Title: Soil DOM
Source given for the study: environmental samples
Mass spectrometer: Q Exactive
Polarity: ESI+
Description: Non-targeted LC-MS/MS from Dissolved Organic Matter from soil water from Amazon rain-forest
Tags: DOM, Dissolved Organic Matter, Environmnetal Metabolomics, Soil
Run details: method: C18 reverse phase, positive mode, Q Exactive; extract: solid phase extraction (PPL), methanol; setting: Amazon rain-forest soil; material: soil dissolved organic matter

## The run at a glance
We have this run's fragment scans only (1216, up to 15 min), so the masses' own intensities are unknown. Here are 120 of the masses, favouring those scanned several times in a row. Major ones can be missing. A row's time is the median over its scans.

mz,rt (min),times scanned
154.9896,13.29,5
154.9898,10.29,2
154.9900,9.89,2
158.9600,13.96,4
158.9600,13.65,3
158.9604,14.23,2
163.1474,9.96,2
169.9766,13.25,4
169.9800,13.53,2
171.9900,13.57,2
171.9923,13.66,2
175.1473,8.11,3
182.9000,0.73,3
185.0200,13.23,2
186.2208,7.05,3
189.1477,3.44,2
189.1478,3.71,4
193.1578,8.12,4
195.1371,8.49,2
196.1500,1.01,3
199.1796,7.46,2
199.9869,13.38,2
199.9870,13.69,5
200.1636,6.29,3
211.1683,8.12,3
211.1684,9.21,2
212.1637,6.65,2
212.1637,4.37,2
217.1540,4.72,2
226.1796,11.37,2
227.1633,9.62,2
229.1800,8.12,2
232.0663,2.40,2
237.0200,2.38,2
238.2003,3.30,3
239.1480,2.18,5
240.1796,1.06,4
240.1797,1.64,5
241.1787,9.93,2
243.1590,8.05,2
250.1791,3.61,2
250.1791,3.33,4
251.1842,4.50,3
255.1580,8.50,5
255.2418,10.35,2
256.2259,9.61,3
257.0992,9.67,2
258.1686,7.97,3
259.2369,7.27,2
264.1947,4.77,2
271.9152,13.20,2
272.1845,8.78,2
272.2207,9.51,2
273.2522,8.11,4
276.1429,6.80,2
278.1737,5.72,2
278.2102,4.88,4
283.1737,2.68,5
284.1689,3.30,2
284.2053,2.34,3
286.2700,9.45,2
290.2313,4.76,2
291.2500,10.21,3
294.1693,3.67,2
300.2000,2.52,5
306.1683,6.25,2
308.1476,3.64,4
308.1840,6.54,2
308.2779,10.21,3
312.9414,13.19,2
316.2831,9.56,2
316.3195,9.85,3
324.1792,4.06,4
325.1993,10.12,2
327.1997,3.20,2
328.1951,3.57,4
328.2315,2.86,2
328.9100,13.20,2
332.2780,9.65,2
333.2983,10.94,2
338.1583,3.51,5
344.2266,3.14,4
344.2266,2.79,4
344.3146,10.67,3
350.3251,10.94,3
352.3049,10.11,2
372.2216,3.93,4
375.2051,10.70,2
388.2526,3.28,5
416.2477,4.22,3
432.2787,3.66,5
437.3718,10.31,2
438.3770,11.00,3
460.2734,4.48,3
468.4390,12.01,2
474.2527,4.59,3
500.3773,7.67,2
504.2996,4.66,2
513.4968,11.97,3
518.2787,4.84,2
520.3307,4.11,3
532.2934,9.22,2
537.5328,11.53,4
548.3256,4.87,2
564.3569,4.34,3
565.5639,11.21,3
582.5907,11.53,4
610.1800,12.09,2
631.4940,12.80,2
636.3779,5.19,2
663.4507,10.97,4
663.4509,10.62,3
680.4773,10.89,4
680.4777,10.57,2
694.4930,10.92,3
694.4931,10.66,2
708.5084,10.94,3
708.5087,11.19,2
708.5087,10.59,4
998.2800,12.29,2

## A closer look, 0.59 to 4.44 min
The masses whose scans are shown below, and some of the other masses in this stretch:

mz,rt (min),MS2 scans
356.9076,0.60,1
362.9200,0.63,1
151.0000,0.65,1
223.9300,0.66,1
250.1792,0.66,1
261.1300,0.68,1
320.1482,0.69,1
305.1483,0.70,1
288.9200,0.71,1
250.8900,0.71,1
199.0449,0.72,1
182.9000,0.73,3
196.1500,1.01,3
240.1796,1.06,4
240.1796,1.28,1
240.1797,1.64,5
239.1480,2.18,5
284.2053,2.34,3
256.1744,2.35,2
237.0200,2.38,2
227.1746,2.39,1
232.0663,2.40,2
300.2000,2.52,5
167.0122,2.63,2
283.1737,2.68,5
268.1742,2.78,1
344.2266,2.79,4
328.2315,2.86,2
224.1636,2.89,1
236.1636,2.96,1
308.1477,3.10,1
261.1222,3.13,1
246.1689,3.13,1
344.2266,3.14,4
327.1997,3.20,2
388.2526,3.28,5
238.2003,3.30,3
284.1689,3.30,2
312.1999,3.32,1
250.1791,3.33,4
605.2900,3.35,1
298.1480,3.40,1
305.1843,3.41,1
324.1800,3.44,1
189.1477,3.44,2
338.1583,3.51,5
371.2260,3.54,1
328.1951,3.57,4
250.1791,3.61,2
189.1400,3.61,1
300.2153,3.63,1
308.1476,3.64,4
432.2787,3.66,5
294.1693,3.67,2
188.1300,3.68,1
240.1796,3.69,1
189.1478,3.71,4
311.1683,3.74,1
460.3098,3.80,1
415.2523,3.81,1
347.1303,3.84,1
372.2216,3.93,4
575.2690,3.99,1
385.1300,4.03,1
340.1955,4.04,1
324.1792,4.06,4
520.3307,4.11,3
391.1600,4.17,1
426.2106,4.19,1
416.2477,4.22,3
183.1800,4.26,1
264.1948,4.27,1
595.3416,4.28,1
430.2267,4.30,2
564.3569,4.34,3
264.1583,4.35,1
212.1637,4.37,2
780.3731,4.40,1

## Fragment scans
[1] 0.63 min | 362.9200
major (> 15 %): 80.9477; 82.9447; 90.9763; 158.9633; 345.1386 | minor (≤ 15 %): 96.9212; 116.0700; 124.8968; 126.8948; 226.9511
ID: Likely inorganic or metal-containing ion. Estimated probability 0.65.

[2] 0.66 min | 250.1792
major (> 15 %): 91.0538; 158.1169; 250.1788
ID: C15H24NO2+; most likely C15H24NO2 as [M]+. No structure assigned. Estimated probability 0.91.
Peak assignments:
- 91.0538 C7H7+
- 158.1169 C8H16NO2+ (loss of C7H8)
- 250.1788 C15H24NO2+ (precursor)
Possible structures (probability):
- C[N+](C)(CCCCCC(=O)O)Cc1ccccc1 as [M]+ (in silico), p=0.21
- 8-(benzylamino)octanoic acid, O=C(O)CCCCCCCNCc1ccccc1 as [M+H]+, p=0.03
- none of these, p=0.76

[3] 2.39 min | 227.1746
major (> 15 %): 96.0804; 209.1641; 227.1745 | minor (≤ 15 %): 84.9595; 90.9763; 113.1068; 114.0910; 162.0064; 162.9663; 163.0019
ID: The ion is C12H23N2O2+. Estimated probability 1.00.
Peak assignments:
- 96.0804 C6H10N+
- 113.1068 C6H13N2+
- 114.0910 C6H12NO+
- 209.1641 C12H21N2O+ (loss of H2O)
- 227.1745 C12H23N2O2+ (precursor)

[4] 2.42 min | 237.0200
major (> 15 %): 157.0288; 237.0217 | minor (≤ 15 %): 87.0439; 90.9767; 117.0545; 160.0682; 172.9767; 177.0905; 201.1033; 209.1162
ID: Unknown.

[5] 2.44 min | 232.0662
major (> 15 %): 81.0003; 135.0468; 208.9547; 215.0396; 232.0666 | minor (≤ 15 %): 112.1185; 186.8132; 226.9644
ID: C6H18NO4S2+; most likely C6H14O4S2 as [M+NH4]+. No structure assigned. Estimated probability 0.98. Likely class: Sulfonyls.
Peak assignments:
- 81.0003 CH5O2S+
- 135.0468 C5H11O2S+
- 215.0396 C6H15O4S2+ (loss of NH3)
- 232.0666 C6H18NO4S2+ (precursor)
Possible structures for C6H14O4S2 [M+NH4]+ (probability):
- 1,4-bis(methylsulfonyl)butane, CS(=O)(=O)CCCCS(C)(=O)=O, p=0.19
- 2,3-bis(methylsulfonyl)butane, CC(C(C)S(C)(=O)=O)S(C)(=O)=O, p=0.11
- none of these, p=0.70

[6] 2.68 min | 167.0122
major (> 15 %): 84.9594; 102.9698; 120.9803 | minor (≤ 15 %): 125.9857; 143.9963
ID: Likely inorganic or metal-containing ion. Estimated probability 0.80.

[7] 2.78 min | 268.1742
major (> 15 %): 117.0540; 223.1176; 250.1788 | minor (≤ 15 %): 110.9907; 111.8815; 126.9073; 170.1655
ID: C11H26NO6+; most likely C11H22O6 as [M+NH4]+. No structure assigned. This scan alone may not settle the call. Estimated probability 0.90.
Peak assignments:
- 117.0540 C5H9O3+
- 223.1176 C9H19O6+ (loss of C2H7N)

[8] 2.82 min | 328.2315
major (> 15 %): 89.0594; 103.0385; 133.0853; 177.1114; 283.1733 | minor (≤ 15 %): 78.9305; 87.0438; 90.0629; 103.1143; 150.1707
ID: [M+NH4]+ of C14H30O7; best candidate, uncertain: CCOCCOCCOCCOCCOCCOCCO. Estimated probability 0.62. Likely class: Organooxygen compounds.
Peak assignments:
- 87.0438 C4H7O2+
- 89.0594 C4H9O2+
- 103.0385 C4H7O3+
- 133.0853 C6H13O3+
- 177.1114 C8H17O4+
- 283.1733 C12H27O7+ (loss of C2H7N)
Possible structures for C14H30O7 [M+NH4]+ (probability):
- CCOCCOCCOCCOCCOCCOCCO, p=0.62
- none of these, p=0.38

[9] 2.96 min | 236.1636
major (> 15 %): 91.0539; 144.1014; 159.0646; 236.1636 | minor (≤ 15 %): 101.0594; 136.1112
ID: The ion is C14H22NO2+. Estimated probability 0.99.
Peak assignments:
- 91.0539 C7H7+
- 101.0594 C5H9O2+
- 136.1112 C9H14N+
- 144.1014 C7H14NO2+ (loss of C7H8)
- 236.1636 C14H22NO2+ (precursor)
Possible structures for C14H22NO2 [M]+ (probability):
- C[N+](C)(CCCCC(=O)O)Cc1ccccc1 (in silico), p=0.17
- none of these, p=0.83

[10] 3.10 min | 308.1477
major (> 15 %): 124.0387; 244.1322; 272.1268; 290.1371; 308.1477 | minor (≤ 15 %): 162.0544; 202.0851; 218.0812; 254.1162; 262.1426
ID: C16H22NO5+; most likely C16H21NO5 as [M+H]+. No structure assigned. Estimated probability 0.89.
Peak assignments:
- 124.0387 C6H6NO2+
- 162.0544 C9H8NO2+
- 202.0851 C12H12NO2+
- 218.0812 C12H12NO3+ (loss of C4H10O2)
- 244.1322 C15H18NO2+ (loss of CH2O2 + H2O)
- 254.1162 C16H16NO2+ (loss of 3 H2O)
- 262.1426 C15H20NO3+ (loss of CH2O2)
- 272.1268 C16H18NO3+ (loss of 2 H2O)
- 290.1371 C16H20NO4+ (loss of H2O)
- 308.1477 C16H22NO5+ (precursor)

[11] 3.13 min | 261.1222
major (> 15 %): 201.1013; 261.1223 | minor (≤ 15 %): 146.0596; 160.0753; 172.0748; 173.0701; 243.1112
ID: The ion is C14H17N2O3+. Estimated probability 0.99.
Peak assignments:
- 146.0596 C9H8NO+
- 160.0753 C10H10NO+
- 172.0748 C11H10NO+ (loss of C3H7NO2)
- 201.1013 C12H13N2O+ (loss of C2H4O2)
- 261.1223 C14H17N2O3+ (precursor)

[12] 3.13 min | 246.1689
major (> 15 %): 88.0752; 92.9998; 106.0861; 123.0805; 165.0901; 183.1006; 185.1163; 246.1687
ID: The ion is C12H24NO4+. Estimated probability 0.99.
Peak assignments:
- 88.0752 C4H10NO+
- 106.0861 C4H12NO2+
- 123.0805 C8H11O+
- 165.0901 C10H13O2+
- 183.1006 C10H15O3+
- 185.1163 C10H17O3+ (loss of C2H7NO)
- 246.1687 C12H24NO4+ (precursor)

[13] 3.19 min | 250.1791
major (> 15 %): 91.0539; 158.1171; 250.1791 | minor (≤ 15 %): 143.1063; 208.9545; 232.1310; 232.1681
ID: C15H24NO2+; most likely C15H24NO2 as [M]+. No structure assigned. Estimated probability 0.90.
Peak assignments:
- 91.0539 C7H7+
- 158.1171 C8H16NO2+ (loss of C7H8)
- 232.1681 C15H22NO+ (loss of H2O)
- 250.1791 C15H24NO2+ (precursor)
Possible structures (probability):
- C[N+](C)(CCCCCC(=O)O)Cc1ccccc1 as [M]+ (in silico), p=0.21
- 8-(benzylamino)octanoic acid, O=C(O)CCCCCCCNCc1ccccc1 as [M+H]+, p=0.03
- none of these, p=0.76

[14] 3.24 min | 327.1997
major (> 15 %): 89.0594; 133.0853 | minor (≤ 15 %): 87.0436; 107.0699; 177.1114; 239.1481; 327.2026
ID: The ion is C14H31O8+. Estimated probability 1.00. Likely class: Organooxygen compounds.
Peak assignments:
- 89.0594 C4H9O2+
- 133.0853 C6H13O3+
- 177.1114 C8H17O4+
- 327.2026 C14H31O8+ (precursor)

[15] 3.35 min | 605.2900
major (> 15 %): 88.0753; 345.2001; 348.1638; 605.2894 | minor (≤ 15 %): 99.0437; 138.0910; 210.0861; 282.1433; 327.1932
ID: Fragments with one fitting formula: 99.0437 C5H7O2+, 88.0753 C4H10NO+.

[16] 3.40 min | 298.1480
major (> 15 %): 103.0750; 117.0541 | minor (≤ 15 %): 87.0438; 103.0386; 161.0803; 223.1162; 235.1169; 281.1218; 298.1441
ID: The ion is C11H24NO8+. Estimated probability 1.00. Likely class: Carboxylic acids and derivatives.
Peak assignments:
- 87.0438 C4H7O2+
- 103.0386 C4H7O3+
- 103.0750 C5H11O2+
- 117.0541 C5H9O3+
- 161.0803 C7H13O4+
- 223.1162 C9H19O6+ (loss of C2H5NO2)
- 281.1218 C11H21O8+ (loss of NH3)

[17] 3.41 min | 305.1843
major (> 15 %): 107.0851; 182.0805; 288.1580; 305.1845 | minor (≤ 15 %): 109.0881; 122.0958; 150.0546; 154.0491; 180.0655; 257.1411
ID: C17H25N2O3+; most likely C17H24N2O3 as [M+H]+. No structure assigned. Estimated probability 0.74.
Peak assignments:
- 107.0851 C8H11+
- 122.0958 C8H12N+
- 150.0546 C8H8NO2+
- 154.0491 C7H8NO3+
- 180.0655 C9H10NO3+
- 182.0805 C9H12NO3+
- 288.1580 C17H22NO3+ (loss of NH3)
- 305.1845 C17H25N2O3+ (precursor)

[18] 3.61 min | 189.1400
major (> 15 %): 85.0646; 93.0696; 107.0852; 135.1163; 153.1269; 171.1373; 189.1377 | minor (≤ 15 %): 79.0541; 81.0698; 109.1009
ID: Fragments with one fitting formula: 135.1163 C10H15+, 109.1009 C8H13+, 107.0852 C8H11+, 93.0696 C7H9+, 81.0698 C6H9+, 79.0541 C6H7+.

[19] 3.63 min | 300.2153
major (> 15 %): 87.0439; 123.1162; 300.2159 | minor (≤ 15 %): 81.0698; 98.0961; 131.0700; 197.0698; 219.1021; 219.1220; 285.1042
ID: Tentative composition C16H30NO4+. Estimated probability 0.73.
Peak assignments:
- 81.0698 C6H9+
- 87.0439 C4H7O2+
- 98.0961 C6H12N+
- 123.1162 C9H15+
- 131.0700 C6H11O3+
- 300.2159 C16H30NO4+ (precursor)

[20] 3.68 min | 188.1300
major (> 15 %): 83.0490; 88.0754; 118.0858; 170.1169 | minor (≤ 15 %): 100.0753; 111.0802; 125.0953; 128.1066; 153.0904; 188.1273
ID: Not annotated.

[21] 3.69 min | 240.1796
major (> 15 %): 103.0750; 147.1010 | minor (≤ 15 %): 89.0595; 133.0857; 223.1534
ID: C10H22O5, seen as [M+NH4]+; assigned to Tetraglyme, COCCOCCOCCOCCOC. Estimated probability 0.97. Likely class: Organooxygen compounds.
Peak assignments:
- 103.0750 C5H11O2+ (piece *CCOCCOC)
- 147.1010 C7H15O3+ (piece *CCOCCOCCOC)
- 223.1534 C10H23O5+ (loss of NH3)
Possible structures for C10H22O5 [M+NH4]+ (probability):
- Tetraglyme, COCCOCCOCCOCCOC, p=0.97
- none of these, p=0.03

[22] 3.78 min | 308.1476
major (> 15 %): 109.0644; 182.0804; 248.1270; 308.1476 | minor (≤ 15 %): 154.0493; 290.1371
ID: C16H22NO5+; most likely C16H21NO5 as [M+H]+. No structure assigned. Estimated probability 0.87.
Peak assignments:
- 109.0644 C7H9O+
- 154.0493 C7H8NO3+
- 182.0804 C9H12NO3+
- 248.1270 C14H18NO3+ (loss of C2H4O2)
- 290.1371 C16H20NO4+ (loss of H2O)
- 308.1476 C16H22NO5+ (precursor)

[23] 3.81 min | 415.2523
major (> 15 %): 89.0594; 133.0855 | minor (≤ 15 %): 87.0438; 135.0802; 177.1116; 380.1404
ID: C18H38O10, seen as [M+H]+; assigned to Nonaethylene glycol, OCCOCCOCCOCCOCCOCCOCCOCCOCCO. Estimated probability 0.92.
Peak assignments:
- 89.0594 C4H9O2+ (piece *CCOCCO)
- 133.0855 C6H13O3+ (piece *CCOCCOCCO)
- 177.1116 C8H17O4+ (piece *CCOCCOCCOCCO)
Possible structures for C18H38O10 [M+H]+ (probability):
- Nonaethylene glycol, OCCOCCOCCOCCOCCOCCOCCOCCOCCO, p=0.92
- none of these, p=0.08

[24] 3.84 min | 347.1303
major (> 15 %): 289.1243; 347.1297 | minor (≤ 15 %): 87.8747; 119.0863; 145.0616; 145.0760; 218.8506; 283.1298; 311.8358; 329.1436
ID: Tentative composition C13H24NaO9+. This ion alone may not settle the call. Estimated probability 0.73.
Peak assignments:
- 289.1243 C11H22NaO7+ (loss of C2H2O2)
- 347.1297 C13H24NaO9+ (precursor)

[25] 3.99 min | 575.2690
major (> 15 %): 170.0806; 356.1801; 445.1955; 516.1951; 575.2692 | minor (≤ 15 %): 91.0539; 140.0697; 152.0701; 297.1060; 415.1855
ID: Tentative composition C28H39N4O9+. Estimated probability 0.63.
Peak assignments:
- 91.0539 C7H7+
- 140.0697 C7H10NO2+
- 152.0701 C8H10NO2+
- 170.0806 C8H12NO3+
- 297.1060 C13H17N2O6+
- 356.1801 C16H26N3O6+
- 415.1855 C22H27N2O6+
- 445.1955 C23H29N2O7+
- 516.1951 C25H30N3O9+ (loss of C3H9N)
- 575.2692 C28H39N4O9+ (precursor)

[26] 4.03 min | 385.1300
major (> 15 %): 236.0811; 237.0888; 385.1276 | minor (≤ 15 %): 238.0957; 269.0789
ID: C22H17N4O3+; most likely C22H16N4O3 as [M+H]+. No structure assigned. Estimated probability 0.71.
Peak assignments:
- 236.0811 C14H10N3O+
- 237.0888 C14H11N3O+•
- 238.0957 C14H12N3O+
- 269.0789 C14H11N3O3+•
- 385.1276 C22H17N4O3+ (precursor)
Possible structures for C22H16N4O3 [M+H]+ (probability):
- O=C(O)c1ccc(C=NNc2nc3ccccc3c(=O)n2-c2ccccc2)cc1, p=0.12
- O=c1c2ccccc2nc(NN=Cc2ccc3c(c2)OCO3)n1-c1ccccc1, p=0.12
- none of these, p=0.76

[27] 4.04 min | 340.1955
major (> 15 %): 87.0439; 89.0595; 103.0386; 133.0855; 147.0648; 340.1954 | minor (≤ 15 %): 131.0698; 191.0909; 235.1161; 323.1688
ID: [M+NH4]+ of C14H26O8; best candidate, uncertain: 1,4,7,10,13,16,19-heptaoxacyclohenicosan-2-one, O=C1COCCOCCOCCOCCOCCOCCO1. Estimated probability 0.64.
Peak assignments:
- 87.0439 C4H7O2+
- 89.0595 C4H9O2+
- 103.0386 C4H7O3+
- 131.0698 C6H11O3+
- 133.0855 C6H13O3+
- 147.0648 C6H11O4+
- 191.0909 C8H15O5+
- 235.1161 C10H19O6+
- 323.1688 C14H27O8+ (loss of NH3)
- 340.1954 C14H30NO8+ (precursor)
Possible structures for C14H26O8 [M+NH4]+ (probability):
- 1,4,7,10,13,16,19-heptaoxacyclohenicosan-2-one, O=C1COCCOCCOCCOCCOCCOCCO1, p=0.64
- none of these, p=0.36

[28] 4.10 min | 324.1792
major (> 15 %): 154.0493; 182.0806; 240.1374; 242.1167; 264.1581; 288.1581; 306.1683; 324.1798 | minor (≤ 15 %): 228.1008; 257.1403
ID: C17H26NO5+; most likely C17H25NO5 as [M+H]+. No structure assigned. Estimated probability 0.96.
Peak assignments:
- 154.0493 C7H8NO3+
- 182.0806 C9H12NO3+
- 228.1008 C14H14NO2+
- 240.1374 C16H18NO+
- 242.1167 C15H16NO2+
- 257.1403 C16H19NO2+•
- 264.1581 C15H22NO3+ (loss of C2H4O2)
- 288.1581 C17H22NO3+ (loss of 2 H2O)
- 306.1683 C17H24NO4+ (loss of H2O)
- 324.1798 C17H26NO5+ (precursor)

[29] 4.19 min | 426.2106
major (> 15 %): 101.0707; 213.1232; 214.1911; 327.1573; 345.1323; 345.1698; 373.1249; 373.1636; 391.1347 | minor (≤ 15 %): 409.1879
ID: Tentative composition C21H32NO8+. This scan alone may not settle the call. Some main peaks are unassigned, so the spectrum may be mixed.

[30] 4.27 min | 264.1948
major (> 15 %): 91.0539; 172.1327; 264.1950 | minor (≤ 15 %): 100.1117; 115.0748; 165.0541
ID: C16H26NO2+; most likely C16H26NO2 as [M]+. No structure assigned. Estimated probability 0.90.
Peak assignments:
- 91.0539 C7H7+
- 100.1117 C6H14N+
- 172.1327 C9H18NO2+ (loss of C7H8)
- 264.1950 C16H26NO2+ (precursor)
Possible structures (probability):
- COC(=O)CCCCC[N+](C)(C)Cc1ccccc1 as [M]+ (in silico), p=0.21
- methyl 6-[benzyl(ethyl)amino]hexanoate, CCN(CCCCCC(=O)OC)Cc1ccccc1 as [M+H]+, p=0.09
- none of these, p=0.70

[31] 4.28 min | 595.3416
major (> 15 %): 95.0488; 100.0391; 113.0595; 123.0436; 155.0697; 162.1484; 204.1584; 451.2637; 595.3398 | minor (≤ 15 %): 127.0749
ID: Fragments with one fitting formula: 162.1484 C8H20NO2+, 155.0697 C8H11O3+, 127.0749 C7H11O2+, 123.0436 C7H7O2+, 113.0595 C6H9O2+, 100.0391 C4H6NO2+, 95.0488 C6H7O+.

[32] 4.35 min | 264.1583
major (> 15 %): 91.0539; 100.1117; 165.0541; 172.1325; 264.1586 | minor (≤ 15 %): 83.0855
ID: The ion is C15H22NO3+. Estimated probability 1.00.
Peak assignments:
- 91.0539 C7H7+
- 100.1117 C6H14N+
- 165.0541 C9H9O3+ (loss of C6H13N)
- 172.1325 C9H18NO2+ (loss of C6H4O)
- 264.1586 C15H22NO3+ (precursor)

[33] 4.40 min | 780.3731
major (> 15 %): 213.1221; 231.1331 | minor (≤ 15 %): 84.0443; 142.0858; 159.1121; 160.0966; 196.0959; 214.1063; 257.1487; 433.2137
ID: Fragments with one fitting formula: 160.0966 C7H14NO3+, 142.0858 C7H12NO2+, 84.0443 C4H6NO+.

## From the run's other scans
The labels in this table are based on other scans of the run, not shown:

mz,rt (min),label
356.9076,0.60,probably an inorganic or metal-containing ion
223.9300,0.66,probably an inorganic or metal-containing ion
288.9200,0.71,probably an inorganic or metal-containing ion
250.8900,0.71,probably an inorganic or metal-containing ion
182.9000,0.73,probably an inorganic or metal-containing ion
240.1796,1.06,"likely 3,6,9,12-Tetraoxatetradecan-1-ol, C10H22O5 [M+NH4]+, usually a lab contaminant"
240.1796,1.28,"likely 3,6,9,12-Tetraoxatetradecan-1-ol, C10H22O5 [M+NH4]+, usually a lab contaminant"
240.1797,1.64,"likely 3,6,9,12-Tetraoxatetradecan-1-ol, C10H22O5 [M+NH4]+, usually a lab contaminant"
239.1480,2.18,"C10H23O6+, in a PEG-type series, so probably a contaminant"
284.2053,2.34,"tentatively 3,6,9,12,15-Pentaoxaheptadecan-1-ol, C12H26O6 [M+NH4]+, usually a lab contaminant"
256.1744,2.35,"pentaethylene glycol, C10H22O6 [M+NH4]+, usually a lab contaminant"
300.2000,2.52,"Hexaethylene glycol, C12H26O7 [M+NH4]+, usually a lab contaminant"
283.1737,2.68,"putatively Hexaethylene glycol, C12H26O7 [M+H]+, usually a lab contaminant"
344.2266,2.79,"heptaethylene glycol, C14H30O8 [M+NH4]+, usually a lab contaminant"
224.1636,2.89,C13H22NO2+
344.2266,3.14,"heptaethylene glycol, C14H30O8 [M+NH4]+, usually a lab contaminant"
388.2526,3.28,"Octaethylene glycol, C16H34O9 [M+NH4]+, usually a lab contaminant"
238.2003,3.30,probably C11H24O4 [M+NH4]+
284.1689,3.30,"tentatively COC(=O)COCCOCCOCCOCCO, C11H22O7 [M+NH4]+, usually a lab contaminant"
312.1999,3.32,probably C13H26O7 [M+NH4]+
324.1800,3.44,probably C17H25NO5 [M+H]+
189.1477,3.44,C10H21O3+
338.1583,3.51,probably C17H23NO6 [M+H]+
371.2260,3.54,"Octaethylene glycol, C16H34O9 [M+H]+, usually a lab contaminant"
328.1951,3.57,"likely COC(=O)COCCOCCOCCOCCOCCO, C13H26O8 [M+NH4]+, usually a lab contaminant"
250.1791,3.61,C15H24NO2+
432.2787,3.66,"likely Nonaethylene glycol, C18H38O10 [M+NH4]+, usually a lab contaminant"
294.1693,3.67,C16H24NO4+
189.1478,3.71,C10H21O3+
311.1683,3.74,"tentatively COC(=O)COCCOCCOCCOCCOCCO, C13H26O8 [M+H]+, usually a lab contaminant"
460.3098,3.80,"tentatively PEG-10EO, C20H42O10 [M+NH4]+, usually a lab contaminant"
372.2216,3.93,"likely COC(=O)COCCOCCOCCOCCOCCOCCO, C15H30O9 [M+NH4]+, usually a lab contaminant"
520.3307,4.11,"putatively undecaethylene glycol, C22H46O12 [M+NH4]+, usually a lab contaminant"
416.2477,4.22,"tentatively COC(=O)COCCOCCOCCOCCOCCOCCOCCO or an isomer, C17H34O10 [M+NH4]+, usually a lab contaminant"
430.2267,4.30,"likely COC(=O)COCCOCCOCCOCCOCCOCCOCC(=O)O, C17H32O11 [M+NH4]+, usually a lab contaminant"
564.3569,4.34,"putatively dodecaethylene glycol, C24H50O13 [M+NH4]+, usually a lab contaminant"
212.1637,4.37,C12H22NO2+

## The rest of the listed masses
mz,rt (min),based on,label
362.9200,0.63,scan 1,probably an inorganic or metal-containing ion
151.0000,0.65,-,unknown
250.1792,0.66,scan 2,probably C15H24NO2 [M]+
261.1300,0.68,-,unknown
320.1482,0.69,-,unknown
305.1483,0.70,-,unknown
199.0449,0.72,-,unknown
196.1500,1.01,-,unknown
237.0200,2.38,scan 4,unknown
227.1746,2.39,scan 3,C12H23N2O2+
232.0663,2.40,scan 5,probably C6H14O4S2 [M+NH4]+
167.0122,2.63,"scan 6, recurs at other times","probably an inorganic or metal-containing ion (perhaps background, or a peak's tail)"
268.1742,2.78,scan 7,probably C11H22O6 [M+NH4]+
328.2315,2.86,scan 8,"tentatively CCOCCOCCOCCOCCOCCOCCO, C14H30O7 [M+NH4]+, usually a lab contaminant"
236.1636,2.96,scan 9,C14H22NO2+
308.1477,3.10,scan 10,probably C16H21NO5 [M+H]+
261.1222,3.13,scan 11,C14H17N2O3+
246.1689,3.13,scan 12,C12H24NO4+
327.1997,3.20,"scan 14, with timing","probably [M+H]+ of the molecule that gives 344.2266 (heptaethylene glycol), usually a lab contaminant"
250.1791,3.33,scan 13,probably C15H24NO2 [M]+
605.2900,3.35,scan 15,unknown
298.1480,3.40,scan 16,C11H24NO8+
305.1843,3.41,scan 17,probably C17H24N2O3 [M+H]+
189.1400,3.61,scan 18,unknown
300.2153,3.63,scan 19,tentatively C16H30NO4+
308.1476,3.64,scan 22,probably C16H21NO5 [M+H]+
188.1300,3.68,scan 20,unknown
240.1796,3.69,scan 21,"Tetraglyme, C10H22O5 [M+NH4]+, usually a lab contaminant"
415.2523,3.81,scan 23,"Nonaethylene glycol, C18H38O10 [M+H]+, usually a lab contaminant"
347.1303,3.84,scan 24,tentatively C13H24NaO9+
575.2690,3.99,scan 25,tentatively C28H39N4O9+
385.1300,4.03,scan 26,probably C22H16N4O3 [M+H]+
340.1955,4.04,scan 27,"tentatively 1,4,7,10,13,16,19-heptaoxacyclohenicosan-2-one, C14H26O8 [M+NH4]+, usually a lab contaminant"
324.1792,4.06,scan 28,probably C17H25NO5 [M+H]+
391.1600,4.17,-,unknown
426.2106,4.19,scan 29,tentatively C21H32NO8+ (the spectrum may be mixed)
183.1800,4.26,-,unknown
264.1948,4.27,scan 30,probably C16H26NO2 [M]+
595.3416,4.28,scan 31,unknown
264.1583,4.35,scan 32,C15H22NO3+
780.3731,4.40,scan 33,unknown

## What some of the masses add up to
- At 3.14 min, 2 masses probably come from one molecule, heptaethylene glycol (C14H30O8), usually a lab contaminant: 344.2266 [M+NH4]+ and 327.1997 [M+H]+.